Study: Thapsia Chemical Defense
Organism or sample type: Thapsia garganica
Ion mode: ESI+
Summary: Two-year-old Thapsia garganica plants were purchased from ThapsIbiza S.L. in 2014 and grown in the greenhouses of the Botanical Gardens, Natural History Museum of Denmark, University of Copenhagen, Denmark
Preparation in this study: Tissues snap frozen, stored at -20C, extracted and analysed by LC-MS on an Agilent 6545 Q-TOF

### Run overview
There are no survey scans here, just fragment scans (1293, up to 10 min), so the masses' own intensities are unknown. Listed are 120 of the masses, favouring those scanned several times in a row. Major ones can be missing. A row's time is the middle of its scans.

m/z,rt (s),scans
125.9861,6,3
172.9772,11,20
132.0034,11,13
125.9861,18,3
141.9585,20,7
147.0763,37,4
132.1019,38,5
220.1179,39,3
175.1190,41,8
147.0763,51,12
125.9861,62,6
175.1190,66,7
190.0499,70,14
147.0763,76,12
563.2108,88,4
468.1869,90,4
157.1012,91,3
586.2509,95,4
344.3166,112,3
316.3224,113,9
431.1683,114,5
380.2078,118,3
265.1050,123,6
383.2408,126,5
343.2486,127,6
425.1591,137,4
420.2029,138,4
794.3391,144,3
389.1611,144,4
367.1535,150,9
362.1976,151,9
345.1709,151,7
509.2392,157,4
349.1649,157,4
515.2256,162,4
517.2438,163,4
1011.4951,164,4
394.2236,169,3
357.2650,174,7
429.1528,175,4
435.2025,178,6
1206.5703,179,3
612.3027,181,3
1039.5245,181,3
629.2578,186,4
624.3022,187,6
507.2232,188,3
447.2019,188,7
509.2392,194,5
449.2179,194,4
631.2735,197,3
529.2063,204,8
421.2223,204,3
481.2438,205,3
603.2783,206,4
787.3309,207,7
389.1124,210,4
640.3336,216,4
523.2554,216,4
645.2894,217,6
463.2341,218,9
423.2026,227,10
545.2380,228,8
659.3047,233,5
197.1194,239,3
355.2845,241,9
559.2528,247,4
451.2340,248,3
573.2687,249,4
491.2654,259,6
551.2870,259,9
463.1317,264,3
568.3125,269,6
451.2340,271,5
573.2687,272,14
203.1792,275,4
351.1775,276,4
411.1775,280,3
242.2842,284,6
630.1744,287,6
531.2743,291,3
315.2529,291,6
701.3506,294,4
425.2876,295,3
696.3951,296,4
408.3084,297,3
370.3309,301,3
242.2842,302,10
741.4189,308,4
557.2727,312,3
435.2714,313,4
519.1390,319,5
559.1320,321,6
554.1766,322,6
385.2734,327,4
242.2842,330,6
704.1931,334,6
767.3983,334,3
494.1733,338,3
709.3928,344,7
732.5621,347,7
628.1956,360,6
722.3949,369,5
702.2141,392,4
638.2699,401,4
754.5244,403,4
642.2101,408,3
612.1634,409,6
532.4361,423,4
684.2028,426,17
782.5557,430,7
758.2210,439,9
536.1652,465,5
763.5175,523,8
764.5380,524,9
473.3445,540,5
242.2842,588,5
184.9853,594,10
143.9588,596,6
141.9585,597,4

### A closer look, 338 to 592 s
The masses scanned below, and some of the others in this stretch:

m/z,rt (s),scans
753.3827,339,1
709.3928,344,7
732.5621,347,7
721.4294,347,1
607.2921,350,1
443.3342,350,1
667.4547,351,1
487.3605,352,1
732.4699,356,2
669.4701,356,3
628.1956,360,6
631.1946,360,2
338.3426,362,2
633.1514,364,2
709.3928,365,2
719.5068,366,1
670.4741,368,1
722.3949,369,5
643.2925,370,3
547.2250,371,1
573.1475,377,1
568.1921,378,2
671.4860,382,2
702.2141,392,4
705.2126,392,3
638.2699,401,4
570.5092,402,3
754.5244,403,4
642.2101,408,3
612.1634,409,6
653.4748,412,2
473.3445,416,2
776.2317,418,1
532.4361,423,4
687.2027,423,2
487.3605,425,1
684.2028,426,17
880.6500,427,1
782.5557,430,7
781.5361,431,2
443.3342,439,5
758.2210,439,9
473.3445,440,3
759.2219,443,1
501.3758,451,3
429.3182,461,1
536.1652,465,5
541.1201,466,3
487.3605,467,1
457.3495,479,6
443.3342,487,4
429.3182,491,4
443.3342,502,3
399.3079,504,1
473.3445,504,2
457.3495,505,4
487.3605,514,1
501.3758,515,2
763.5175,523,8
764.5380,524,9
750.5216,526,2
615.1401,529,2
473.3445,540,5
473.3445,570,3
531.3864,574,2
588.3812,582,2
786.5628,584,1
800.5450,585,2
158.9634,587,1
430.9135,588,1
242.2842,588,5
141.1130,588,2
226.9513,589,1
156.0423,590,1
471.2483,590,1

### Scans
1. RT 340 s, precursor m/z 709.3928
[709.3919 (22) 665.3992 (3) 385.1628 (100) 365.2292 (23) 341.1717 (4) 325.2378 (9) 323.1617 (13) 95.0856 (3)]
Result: Ranked ion formulas (unconfirmed): C39H58NaO10+ 0.18.

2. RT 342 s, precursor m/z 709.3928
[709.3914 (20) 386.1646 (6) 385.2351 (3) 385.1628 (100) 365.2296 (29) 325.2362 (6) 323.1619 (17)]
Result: Ranked ion formulas (unconfirmed): C39H58NaO10+ 0.18.

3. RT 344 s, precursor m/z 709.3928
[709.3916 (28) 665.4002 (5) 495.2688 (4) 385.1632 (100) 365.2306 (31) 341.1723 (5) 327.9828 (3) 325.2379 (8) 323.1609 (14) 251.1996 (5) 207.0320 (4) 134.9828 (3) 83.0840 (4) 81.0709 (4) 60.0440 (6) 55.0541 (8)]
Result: Low-mass fragments fit 60.0440 C2H6NO+, 55.0541 C4H7+.

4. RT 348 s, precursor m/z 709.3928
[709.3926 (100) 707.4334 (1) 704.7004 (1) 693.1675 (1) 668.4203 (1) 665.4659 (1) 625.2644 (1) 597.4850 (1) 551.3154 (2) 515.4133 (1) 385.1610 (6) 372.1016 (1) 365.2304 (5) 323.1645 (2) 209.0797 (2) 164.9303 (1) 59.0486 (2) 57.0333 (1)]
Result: Low-mass fragments fit 59.0486 C3H7O+, 57.0333 C3H5O+.

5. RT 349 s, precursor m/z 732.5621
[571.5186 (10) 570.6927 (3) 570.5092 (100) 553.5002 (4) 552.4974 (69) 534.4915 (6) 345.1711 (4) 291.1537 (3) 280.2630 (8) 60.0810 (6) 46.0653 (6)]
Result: Tentatively the lipid HexCer 34:1;O4 (C40H77NO10, [M+H]+).
Assigned peaks:
- 570.5092 C34H68NO5+
- 552.4974 C34H66NO4+
- 280.2630 C18H34NO+
- 60.0810 C3H10N+
- 46.0653 C2H8N+

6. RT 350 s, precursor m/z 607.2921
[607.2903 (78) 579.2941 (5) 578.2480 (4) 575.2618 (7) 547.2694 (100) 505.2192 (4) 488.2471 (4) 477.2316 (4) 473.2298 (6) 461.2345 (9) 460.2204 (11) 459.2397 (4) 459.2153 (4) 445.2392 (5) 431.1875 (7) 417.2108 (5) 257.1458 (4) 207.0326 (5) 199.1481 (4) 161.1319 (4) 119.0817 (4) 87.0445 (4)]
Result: Ion formula probably C36H39N4O5+. Class: Tetrapyrroles and derivatives.
Assigned peaks:
- 607.2903 C36H39N4O5+ precursor
- 579.2941 C35H39N4O4+ (loss of CO)
- 575.2618 C35H35N4O4+ (loss of CH4O)
- 547.2694 C34H35N4O3+ (loss of C2H4O2)
- 460.2204 C27H30N3O4+
- 417.2108 C21H29N4O5+
- 199.1481 C15H19+
- 161.1319 C12H17+
- 87.0445 C4H7O2+

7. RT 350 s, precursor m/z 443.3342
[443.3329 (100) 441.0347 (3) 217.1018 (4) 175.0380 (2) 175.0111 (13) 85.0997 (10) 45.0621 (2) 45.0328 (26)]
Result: Ion formula probably C23H48NaO6+. This scan alone may not settle the call.

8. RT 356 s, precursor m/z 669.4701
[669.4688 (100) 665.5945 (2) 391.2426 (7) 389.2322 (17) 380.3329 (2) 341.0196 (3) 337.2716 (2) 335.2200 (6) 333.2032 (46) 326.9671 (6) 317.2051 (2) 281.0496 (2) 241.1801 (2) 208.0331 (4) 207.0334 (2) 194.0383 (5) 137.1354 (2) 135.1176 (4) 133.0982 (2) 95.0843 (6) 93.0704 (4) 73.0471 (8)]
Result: Ion formula probably C39H66NaO7+.
Assigned peaks:
- 669.4688 C39H66NaO7+ precursor
- 389.2322 C23H33O5+
- 333.2032 C18H30NaO4+
- 241.1801 C14H25O3+
- 93.0704 C7H9+

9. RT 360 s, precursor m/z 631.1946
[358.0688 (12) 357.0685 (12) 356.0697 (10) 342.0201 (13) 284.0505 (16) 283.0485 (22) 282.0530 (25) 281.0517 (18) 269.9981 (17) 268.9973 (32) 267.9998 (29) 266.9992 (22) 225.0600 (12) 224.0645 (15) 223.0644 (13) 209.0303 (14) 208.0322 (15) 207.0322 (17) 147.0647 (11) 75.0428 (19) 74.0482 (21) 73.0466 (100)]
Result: Reads as siloxane background ion.

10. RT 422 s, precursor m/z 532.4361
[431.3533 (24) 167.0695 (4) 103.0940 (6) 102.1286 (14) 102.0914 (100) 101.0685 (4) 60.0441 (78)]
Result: Ranked ion formulas (unconfirmed): C33H58NO4+ 0.76. If C33H58NO4+: peaks explained: 167.0695 C9H11O3+, 102.0914 C5H12NO+, 60.0441 C2H6NO+.

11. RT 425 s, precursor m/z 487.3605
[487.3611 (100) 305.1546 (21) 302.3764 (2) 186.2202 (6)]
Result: Ion formula probably C25H52NaO7+. This scan alone may not settle the call.

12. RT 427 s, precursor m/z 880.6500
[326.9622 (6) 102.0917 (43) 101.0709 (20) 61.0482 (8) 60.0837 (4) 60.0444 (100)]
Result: Low-mass fragments fit 102.0917 C5H12NO+, 101.0709 C4H9N2O+, 60.0444 C2H6NO+.

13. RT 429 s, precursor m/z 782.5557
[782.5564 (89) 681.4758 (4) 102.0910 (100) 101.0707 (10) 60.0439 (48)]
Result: Low-mass fragments fit 102.0910 C5H12NO+, 101.0707 C4H9N2O+, 60.0439 C2H6NO+.

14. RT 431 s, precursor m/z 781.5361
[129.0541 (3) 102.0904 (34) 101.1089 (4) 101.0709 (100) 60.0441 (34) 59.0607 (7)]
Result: Low-mass fragments fit 101.0709 C4H9N2O+, 60.0441 C2H6NO+, 59.0607 C2H7N2+.

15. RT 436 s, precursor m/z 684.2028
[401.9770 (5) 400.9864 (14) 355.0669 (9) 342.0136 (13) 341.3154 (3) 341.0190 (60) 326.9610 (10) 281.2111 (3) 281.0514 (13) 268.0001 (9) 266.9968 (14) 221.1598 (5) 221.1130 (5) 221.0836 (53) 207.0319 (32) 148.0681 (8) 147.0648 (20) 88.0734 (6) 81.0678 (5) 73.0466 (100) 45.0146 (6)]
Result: Reads as siloxane background ion.

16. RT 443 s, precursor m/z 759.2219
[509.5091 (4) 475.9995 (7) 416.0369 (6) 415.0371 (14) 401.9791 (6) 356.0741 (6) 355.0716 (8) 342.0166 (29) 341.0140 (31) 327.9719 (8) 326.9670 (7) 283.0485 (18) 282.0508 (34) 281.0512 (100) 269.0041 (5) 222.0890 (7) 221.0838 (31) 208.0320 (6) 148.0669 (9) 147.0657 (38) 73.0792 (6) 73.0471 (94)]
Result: Reads as siloxane background ion.

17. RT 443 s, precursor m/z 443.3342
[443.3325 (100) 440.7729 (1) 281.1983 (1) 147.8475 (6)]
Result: Ion formula probably C23H48NaO6+. This scan alone may not settle the call.

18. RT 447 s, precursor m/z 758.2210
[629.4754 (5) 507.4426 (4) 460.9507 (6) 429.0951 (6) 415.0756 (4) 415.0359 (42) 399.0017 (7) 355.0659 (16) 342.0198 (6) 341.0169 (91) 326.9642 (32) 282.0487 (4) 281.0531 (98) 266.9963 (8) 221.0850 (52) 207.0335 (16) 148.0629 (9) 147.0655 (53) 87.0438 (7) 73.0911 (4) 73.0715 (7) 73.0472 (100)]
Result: Reads as siloxane background ion.

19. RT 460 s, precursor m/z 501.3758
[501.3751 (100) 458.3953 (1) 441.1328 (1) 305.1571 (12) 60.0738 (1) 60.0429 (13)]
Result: Ion formula probably C26H54NaO7+. This scan alone may not settle the call.

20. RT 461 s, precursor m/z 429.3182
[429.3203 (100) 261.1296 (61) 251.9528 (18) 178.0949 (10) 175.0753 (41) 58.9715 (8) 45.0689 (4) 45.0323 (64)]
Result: The ion is C22H46NaO6+. This scan alone may not settle the call.

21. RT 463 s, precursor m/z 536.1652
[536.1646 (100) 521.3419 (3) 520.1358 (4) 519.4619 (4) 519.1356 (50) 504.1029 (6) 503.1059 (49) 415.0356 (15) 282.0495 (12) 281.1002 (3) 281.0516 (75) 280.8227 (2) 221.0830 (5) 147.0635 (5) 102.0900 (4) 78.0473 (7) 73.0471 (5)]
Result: Reads as siloxane background ion.

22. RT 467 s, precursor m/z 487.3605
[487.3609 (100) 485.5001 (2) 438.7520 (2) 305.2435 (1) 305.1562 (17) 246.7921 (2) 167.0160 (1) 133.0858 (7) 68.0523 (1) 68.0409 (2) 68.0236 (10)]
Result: Tentatively CCCCCCCCCCCCCOCCOCCOCCOCCOCCOCCO or a related isomer (C25H52O7, [M+Na]+). This scan alone may not settle the call.
Assigned peaks:
- 487.3609 C25H52NaO7+ precursor
- 305.1562 C12H26NaO7+

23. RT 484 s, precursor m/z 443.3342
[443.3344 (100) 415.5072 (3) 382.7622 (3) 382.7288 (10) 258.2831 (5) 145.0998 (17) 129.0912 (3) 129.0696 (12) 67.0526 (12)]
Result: Ion formula probably C23H48NaO6+. This scan alone may not settle the call.

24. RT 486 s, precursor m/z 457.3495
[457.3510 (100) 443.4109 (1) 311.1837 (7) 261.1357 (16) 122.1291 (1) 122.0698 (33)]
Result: Ion formula probably C24H50NaO6+. This scan alone may not settle the call.
Possible structures for C24H50O6 [M+Na]+ (probability):
- CCCCCCCCCCCCCCOCCOCCOCCOCCOCCO (0.25)
- not listed (0.75)

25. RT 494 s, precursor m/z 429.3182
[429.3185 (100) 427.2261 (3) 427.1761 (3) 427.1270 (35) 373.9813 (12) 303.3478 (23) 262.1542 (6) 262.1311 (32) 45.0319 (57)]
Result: Ion formula probably C22H46NaO6+. This scan alone may not settle the call. Some main peaks are unassigned, so the spectrum may be mixed.

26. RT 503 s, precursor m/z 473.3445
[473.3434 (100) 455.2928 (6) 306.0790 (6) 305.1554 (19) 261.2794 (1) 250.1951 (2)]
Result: Tentatively Hexaethylene glycol monododecyl ether, CCCCCCCCCCCCOCCOCCOCCOCCOCCOCCO or a related isomer (C24H50O7, [M+Na]+). Class: Organooxygen compounds.
Assigned peaks:
- 473.3434 C24H50NaO7+ precursor
- 305.1554 C12H26NaO7+

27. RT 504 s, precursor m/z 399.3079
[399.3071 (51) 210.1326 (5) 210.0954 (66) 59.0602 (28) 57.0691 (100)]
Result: Low-mass fragments fit 59.0602 C2H7N2+, 57.0691 C4H9+.

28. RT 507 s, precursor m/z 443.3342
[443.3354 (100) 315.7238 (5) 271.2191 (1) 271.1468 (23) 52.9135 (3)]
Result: Ion formula probably C23H48NaO6+. This scan alone may not settle the call.

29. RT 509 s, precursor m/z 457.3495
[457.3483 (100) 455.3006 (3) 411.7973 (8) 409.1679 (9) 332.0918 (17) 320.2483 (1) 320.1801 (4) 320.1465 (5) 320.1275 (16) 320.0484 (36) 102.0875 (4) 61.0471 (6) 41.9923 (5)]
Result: Ion formula probably C24H50NaO6+. This scan alone may not settle the call.

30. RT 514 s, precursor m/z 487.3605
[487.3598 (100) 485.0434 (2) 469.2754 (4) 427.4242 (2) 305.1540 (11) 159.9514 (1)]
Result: Ion formula probably C25H52NaO7+. This scan alone may not settle the call.

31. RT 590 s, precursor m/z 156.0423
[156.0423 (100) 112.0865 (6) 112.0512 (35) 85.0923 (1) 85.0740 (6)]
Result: The ion is C3H11NO4P+.

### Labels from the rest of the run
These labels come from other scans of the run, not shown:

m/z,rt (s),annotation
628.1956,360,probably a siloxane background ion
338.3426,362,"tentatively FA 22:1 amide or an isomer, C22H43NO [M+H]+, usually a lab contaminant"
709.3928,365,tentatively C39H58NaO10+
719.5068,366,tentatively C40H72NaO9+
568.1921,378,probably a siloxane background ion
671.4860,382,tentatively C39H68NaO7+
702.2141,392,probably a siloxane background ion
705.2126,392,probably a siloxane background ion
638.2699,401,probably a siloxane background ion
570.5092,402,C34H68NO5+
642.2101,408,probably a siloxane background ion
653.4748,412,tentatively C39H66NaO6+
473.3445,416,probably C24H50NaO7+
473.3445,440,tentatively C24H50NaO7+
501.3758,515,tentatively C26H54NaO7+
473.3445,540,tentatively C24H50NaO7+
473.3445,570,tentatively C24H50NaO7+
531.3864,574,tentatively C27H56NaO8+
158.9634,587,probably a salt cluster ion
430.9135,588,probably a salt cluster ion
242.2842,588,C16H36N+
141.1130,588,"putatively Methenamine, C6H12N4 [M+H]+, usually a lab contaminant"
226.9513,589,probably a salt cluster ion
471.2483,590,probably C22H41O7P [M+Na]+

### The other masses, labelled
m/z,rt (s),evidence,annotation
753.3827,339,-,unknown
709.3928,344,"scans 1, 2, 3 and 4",unknown
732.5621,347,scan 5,"tentatively HexCer 34:1;O4, C40H77NO10 [M+H]+"
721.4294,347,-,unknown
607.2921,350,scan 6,tentatively C36H39N4O5+
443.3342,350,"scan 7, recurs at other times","tentatively C23H48NaO6+ (perhaps background, or a peak's tail)"
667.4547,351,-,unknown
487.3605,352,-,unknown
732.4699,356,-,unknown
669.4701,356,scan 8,tentatively C39H66NaO7+
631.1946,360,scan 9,probably a siloxane background ion
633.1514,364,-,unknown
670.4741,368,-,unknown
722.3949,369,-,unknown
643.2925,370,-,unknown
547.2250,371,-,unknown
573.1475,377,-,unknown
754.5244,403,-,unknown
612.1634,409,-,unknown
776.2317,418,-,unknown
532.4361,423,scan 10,unknown
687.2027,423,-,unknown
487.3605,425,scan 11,tentatively C25H52NaO7+
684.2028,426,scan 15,probably a siloxane background ion
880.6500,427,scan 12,unknown
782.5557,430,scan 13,unknown
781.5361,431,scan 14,unknown
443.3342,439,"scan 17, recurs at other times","tentatively C23H48NaO6+ (perhaps background, or a peak's tail)"
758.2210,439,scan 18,probably a siloxane background ion
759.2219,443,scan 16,probably a siloxane background ion
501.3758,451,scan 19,tentatively C26H54NaO7+
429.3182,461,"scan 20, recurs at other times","probably C22H46NaO6+ (perhaps background, or a peak's tail)"
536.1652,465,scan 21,probably a siloxane background ion
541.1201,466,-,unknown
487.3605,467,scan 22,"tentatively CCCCCCCCCCCCCOCCOCCOCCOCCOCCOCCO or an isomer, C25H52O7 [M+Na]+, usually a lab contaminant"
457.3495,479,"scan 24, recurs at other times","tentatively C24H50NaO6+ (perhaps background, or a peak's tail)"
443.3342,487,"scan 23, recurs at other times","tentatively C23H48NaO6+ (perhaps background, or a peak's tail)"
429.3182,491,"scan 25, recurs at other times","tentatively C22H46NaO6+ (the spectrum may be mixed) (perhaps background, or a peak's tail)"
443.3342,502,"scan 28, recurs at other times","tentatively C23H48NaO6+ (perhaps background, or a peak's tail)"
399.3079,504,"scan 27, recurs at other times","unknown (perhaps background, or a peak's tail)"
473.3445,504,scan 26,"tentatively Hexaethylene glycol monododecyl ether or an isomer, C24H50O7 [M+Na]+, usually a lab contaminant"
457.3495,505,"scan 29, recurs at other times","tentatively C24H50NaO6+ (perhaps background, or a peak's tail)"
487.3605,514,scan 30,tentatively C25H52NaO7+
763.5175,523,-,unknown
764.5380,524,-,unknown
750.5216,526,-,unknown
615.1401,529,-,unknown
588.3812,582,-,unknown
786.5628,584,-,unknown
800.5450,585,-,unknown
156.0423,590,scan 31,C3H11NO4P+